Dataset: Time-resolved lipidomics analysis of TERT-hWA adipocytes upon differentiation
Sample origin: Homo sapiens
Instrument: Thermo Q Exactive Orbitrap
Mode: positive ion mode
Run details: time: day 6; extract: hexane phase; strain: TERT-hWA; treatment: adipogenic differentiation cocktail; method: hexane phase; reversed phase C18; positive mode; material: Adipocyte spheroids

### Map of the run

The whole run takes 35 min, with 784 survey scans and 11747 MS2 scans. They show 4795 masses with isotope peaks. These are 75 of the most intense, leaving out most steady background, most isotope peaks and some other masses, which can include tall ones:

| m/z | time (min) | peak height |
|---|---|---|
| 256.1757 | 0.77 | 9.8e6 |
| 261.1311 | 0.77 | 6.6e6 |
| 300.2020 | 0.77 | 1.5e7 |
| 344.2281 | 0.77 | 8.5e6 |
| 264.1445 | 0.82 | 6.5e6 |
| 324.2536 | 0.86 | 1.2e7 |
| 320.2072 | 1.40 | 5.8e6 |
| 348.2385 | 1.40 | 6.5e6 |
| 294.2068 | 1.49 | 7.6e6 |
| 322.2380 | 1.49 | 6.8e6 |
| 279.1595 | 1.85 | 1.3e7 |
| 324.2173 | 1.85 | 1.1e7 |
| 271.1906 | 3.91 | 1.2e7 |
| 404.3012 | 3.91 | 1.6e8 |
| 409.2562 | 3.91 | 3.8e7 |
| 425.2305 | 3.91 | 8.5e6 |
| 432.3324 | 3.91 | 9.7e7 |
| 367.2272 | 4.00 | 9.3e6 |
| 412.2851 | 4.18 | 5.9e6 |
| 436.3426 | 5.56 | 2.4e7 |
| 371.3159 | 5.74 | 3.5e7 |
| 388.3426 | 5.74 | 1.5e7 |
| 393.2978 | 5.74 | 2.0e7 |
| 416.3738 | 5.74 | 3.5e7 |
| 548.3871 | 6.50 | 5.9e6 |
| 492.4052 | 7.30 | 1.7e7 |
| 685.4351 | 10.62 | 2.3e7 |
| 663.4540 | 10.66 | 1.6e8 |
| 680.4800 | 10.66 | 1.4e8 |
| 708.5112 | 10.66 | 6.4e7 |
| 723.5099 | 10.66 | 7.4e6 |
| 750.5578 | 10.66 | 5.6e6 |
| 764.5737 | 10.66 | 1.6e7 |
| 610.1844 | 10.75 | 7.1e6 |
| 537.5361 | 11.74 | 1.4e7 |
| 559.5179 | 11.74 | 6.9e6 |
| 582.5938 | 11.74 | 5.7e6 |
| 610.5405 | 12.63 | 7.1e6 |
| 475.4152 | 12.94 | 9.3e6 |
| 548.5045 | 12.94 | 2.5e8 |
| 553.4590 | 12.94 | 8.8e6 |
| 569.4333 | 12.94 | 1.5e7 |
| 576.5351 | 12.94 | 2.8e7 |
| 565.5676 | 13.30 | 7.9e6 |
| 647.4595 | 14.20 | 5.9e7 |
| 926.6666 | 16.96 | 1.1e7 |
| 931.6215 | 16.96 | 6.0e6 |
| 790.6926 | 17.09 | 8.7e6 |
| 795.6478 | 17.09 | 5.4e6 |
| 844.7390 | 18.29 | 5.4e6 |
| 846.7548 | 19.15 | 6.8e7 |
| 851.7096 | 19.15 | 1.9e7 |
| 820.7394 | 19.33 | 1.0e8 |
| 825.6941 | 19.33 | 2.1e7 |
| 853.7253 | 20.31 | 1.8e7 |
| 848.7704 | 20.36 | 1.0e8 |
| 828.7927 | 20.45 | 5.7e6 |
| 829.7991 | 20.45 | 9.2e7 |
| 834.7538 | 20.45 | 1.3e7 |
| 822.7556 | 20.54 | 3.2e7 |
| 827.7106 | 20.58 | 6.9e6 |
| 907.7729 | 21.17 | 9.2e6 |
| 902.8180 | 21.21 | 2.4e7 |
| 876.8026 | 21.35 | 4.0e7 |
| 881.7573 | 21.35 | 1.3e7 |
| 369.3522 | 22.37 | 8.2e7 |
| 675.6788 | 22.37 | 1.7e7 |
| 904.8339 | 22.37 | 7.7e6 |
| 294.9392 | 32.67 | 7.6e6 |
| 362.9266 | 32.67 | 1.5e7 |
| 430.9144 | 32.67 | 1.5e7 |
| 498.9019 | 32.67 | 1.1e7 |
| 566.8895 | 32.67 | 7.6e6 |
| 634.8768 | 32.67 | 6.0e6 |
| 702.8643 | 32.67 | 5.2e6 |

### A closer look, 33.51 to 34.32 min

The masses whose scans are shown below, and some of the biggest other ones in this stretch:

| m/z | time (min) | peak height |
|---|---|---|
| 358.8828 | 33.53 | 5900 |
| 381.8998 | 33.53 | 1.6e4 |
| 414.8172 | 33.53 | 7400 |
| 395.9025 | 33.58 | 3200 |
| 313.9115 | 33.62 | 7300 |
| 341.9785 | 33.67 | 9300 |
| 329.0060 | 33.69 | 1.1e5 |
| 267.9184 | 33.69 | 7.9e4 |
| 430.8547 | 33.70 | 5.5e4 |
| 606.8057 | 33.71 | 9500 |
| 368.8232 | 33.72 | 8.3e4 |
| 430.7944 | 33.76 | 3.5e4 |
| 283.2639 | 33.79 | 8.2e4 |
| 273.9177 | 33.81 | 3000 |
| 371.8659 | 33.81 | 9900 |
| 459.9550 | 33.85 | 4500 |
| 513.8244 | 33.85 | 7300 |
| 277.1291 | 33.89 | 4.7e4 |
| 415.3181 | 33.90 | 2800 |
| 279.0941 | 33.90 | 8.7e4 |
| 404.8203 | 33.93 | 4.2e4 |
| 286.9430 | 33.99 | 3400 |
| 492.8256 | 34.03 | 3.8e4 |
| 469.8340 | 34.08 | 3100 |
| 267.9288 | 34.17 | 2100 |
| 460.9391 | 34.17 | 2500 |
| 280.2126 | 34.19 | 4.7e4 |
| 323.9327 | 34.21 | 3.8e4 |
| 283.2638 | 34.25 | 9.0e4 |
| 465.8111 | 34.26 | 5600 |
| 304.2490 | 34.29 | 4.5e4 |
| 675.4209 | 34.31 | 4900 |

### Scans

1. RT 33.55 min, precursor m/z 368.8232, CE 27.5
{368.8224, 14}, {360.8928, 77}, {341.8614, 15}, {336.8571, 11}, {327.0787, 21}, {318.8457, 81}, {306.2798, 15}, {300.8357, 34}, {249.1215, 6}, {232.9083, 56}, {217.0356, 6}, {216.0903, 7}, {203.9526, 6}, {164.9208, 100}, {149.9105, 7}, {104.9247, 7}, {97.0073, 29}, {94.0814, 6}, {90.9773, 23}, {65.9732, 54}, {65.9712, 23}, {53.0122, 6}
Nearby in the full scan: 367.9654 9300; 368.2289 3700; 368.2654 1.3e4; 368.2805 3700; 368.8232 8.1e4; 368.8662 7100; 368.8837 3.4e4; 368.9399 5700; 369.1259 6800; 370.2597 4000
Reads as inorganic or metal-containing ion.

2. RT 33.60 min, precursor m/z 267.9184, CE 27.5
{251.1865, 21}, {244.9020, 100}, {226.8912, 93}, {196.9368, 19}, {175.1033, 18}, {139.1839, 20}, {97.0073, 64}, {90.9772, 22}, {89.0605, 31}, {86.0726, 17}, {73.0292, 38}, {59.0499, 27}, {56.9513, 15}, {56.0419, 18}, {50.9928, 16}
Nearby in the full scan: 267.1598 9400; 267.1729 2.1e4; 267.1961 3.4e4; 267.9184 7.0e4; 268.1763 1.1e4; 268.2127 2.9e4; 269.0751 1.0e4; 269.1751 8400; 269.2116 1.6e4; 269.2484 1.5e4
Reads as inorganic or metal-containing ion. A better scan would help confirm this. The spectrum may be mixed.

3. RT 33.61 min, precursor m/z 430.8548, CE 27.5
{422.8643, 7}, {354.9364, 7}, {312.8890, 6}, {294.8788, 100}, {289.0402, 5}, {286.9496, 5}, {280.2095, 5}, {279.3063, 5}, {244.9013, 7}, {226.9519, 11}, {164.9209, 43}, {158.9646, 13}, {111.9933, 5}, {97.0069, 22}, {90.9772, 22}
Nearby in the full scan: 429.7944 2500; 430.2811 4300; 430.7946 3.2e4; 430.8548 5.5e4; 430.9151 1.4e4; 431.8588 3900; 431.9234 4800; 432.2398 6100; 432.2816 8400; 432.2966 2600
Reads as inorganic or metal-containing ion.

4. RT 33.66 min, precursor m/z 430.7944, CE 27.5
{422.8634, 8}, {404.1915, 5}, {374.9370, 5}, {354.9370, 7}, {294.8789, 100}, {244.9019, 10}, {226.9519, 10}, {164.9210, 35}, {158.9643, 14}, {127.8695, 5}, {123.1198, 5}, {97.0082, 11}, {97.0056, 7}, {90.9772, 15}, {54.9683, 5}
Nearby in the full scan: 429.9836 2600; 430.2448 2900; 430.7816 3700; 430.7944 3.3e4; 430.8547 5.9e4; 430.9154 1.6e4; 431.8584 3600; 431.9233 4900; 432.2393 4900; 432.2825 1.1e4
Reads as inorganic or metal-containing ion. The spectrum may be mixed.

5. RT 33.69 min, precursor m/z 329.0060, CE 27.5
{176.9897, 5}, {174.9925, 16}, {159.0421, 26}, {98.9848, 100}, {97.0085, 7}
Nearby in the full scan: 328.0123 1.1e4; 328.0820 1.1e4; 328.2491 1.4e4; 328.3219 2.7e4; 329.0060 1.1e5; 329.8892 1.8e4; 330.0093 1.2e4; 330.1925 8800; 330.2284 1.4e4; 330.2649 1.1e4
Best ion formula, uncertain: C9H19Cl3O4P+. What was isolated is the M+2 isotope of that ion.

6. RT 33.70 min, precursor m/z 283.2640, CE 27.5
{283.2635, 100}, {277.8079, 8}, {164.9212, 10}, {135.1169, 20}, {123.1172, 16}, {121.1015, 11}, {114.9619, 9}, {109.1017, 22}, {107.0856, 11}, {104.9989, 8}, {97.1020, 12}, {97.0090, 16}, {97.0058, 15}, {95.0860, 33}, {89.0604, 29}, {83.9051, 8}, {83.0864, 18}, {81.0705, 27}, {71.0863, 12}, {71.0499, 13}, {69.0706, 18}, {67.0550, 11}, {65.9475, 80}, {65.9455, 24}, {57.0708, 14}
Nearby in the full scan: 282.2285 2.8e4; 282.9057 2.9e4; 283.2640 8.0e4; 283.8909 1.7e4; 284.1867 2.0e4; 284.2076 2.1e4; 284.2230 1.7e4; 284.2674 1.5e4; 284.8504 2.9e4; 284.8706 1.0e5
C18H35O2+; most likely C18H34O2 as [M+H]+. No structure assigned.
Annotated peaks: 283.2635: C18H35O2+ (precursor); 135.1169: C10H15+; 123.1172: C9H15+ (loss of C9H20O2); 121.1015: C9H13+; 109.1017: C8H13+ (loss of C10H22O2); 107.0856: C8H11+; 97.1020: C7H13+ (loss of C11H22O2); 95.0860: C7H11+ (loss of C11H24O2); 83.0864: C6H11+; 81.0705: C6H9+; 71.0863: C5H11+; 71.0499: C4H7O+; 69.0706: C5H9+; 67.0550: C5H7+; 57.0708: C4H9+

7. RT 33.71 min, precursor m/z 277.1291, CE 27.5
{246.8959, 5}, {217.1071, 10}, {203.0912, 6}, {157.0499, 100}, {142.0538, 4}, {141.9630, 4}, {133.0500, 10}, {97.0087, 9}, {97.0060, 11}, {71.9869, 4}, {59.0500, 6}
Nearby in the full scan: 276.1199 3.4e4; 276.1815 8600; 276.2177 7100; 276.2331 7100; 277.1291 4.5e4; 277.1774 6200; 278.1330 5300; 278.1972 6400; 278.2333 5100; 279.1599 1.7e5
[M+H]+ of C12H20O7, probably Triethyl citrate, CCOC(=O)CC(O)(CC(=O)OCC)C(=O)OCC.
Ranked candidates for C12H20O7 [M+H]+: Triethyl citrate, CCOC(=O)CC(O)(CC(=O)OCC)C(=O)OCC (0.83); other (0.17)
Annotated peaks: 217.1071: C10H17O5+ (loss of C2H4O2); 157.0499: C7H9O4+ (loss of C5H12O3); 133.0500: C5H9O4+ (loss of C7H12O3); 59.0500: C3H7O+

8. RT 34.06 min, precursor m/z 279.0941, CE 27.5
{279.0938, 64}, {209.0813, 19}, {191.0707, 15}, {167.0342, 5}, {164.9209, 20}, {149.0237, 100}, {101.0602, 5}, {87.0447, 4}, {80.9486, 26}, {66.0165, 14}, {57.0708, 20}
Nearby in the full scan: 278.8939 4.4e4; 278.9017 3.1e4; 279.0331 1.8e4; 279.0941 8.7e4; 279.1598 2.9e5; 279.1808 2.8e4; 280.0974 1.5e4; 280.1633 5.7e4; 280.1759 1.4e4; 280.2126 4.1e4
Best ion formula, uncertain: C18H16OP+. Much of the strong signal is not assigned to this ion. The spectrum may be mixed.

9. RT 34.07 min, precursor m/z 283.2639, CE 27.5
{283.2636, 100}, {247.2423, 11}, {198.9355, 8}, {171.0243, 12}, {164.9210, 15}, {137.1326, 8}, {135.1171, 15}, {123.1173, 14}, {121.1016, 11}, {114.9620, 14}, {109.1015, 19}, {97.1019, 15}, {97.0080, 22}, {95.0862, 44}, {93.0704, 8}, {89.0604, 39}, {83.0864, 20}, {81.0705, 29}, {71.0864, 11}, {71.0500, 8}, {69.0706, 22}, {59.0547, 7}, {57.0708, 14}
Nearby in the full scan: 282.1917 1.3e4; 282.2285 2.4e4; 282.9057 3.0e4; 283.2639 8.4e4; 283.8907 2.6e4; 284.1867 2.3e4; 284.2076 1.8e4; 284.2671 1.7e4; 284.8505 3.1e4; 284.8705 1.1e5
C18H35O2+; most likely C18H34O2 as [M+H]+. No structure assigned.
Annotated peaks: 283.2636: C18H35O2+ (precursor); 247.2423: C18H31+ (loss of 2 H2O); 137.1326: C10H17+ (loss of C8H18O2); 135.1171: C10H15+; 123.1173: C9H15+ (loss of C9H20O2); 121.1016: C9H13+; 109.1015: C8H13+ (loss of C10H22O2); 97.1019: C7H13+ (loss of C11H22O2); 95.0862: C7H11+ (loss of C11H24O2); 93.0704: C7H9+; 83.0864: C6H11+; 81.0705: C6H9+; 71.0864: C5H11+; 71.0500: C4H7O+; 69.0706: C5H9+; 57.0708: C4H9+

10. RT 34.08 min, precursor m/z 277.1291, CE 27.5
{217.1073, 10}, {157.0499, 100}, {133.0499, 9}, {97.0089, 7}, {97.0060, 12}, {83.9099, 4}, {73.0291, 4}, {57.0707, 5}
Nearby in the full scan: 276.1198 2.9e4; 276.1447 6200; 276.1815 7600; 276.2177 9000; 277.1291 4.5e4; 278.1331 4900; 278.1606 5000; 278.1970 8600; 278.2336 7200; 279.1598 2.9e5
[M+H]+ of C12H20O7, probably Triethyl citrate, CCOC(=O)CC(O)(CC(=O)OCC)C(=O)OCC. Likely class: Carboxylic acids and derivatives.
Ranked candidates for C12H20O7 [M+H]+: Triethyl citrate, CCOC(=O)CC(O)(CC(=O)OCC)C(=O)OCC (0.84); other (0.16)
Annotated peaks: 217.1073: C10H17O5+ (loss of C2H4O2); 157.0499: C7H9O4+ (loss of C5H12O3); 133.0499: C5H9O4+ (loss of C7H12O3); 73.0291: C3H5O2+; 57.0707: C4H9+

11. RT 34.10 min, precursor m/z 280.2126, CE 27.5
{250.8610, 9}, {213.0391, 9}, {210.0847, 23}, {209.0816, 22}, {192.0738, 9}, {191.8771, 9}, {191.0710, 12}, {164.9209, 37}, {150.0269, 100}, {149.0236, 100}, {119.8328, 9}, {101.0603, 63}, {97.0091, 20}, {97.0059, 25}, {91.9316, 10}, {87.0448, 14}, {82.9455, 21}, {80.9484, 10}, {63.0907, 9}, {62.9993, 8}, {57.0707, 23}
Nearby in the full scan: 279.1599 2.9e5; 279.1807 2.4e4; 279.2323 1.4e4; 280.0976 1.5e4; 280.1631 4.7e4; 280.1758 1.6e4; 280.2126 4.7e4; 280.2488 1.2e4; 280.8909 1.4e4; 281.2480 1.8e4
Best ion formula, uncertain: C13H30NO5+. The spectrum may be mixed.

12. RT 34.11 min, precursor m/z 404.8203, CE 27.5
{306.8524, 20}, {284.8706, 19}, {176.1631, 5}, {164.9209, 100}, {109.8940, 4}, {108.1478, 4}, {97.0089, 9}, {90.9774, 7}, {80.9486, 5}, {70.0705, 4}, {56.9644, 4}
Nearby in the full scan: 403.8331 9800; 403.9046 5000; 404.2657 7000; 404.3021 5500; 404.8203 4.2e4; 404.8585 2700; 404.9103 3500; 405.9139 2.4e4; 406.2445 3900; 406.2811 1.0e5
Reads as inorganic or metal-containing ion.

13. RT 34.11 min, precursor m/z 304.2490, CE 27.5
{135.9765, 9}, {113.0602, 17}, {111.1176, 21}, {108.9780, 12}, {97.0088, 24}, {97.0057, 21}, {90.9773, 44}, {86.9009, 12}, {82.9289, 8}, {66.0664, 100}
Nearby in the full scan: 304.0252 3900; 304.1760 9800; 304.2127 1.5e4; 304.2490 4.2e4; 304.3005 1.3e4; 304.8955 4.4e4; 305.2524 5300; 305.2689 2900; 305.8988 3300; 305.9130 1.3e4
Small ions: 111.1176 C8H15+. The spectrum may be mixed.

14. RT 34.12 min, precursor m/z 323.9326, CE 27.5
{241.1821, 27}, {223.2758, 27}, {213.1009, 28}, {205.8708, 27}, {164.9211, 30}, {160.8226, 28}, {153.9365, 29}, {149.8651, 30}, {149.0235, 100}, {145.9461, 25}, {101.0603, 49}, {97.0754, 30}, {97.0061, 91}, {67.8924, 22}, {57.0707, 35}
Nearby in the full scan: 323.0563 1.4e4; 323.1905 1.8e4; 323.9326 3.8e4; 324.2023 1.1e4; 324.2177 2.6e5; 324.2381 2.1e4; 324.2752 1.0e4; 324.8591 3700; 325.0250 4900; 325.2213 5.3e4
Small ions: 101.0603 C5H9O2+. The spectrum may be mixed.

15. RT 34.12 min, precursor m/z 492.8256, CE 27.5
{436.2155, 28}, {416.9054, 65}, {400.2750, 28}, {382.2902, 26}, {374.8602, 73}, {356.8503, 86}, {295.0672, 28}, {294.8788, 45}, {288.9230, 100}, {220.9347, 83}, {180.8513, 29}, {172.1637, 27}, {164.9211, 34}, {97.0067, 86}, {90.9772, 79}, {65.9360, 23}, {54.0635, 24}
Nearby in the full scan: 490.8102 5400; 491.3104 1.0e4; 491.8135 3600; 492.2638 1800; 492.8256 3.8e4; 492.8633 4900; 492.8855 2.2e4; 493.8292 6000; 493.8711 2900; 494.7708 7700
Reads as inorganic or metal-containing ion.

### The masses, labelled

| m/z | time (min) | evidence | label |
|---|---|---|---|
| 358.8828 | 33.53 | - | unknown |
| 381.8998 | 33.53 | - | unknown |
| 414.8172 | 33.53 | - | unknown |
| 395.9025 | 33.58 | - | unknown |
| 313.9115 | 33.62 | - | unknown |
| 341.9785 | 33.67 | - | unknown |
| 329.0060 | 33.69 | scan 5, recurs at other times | perhaps an isotope peak of C9H19Cl3O4P+ (perhaps background, or a peak's tail) |
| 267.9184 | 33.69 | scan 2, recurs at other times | probably an inorganic or metal-containing ion (perhaps background, or a peak's tail) |
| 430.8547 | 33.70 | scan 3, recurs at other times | probably an inorganic or metal-containing ion (perhaps background, or a peak's tail) |
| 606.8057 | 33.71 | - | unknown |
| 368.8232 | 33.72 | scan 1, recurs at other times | probably an inorganic or metal-containing ion (perhaps background, or a peak's tail) |
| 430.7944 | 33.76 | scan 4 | probably an inorganic or metal-containing ion |
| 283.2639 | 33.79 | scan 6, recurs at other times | probably C18H34O2 [M+H]+ (perhaps background, or a peak's tail) |
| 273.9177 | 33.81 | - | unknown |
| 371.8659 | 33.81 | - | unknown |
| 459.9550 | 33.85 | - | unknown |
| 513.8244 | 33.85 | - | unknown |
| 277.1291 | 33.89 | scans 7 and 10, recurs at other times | likely Triethyl citrate, C12H20O7 [M+H]+, usually a lab contaminant (perhaps background, or a peak's tail) |
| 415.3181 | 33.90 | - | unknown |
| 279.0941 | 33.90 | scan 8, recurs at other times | tentatively C18H16OP+ (the spectrum may be mixed) (perhaps background, or a peak's tail) |
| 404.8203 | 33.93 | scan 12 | probably an inorganic or metal-containing ion |
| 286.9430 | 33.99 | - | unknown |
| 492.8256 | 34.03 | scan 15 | probably an inorganic or metal-containing ion |
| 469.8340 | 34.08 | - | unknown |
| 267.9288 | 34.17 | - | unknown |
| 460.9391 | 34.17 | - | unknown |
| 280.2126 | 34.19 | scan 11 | tentatively C13H30NO5+ (the spectrum may be mixed) |
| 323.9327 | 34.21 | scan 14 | unknown |
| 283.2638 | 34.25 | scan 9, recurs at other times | probably C18H34O2 [M+H]+ (perhaps background, or a peak's tail) |
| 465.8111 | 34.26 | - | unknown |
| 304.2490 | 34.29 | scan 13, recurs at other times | unknown (perhaps background, or a peak's tail) |
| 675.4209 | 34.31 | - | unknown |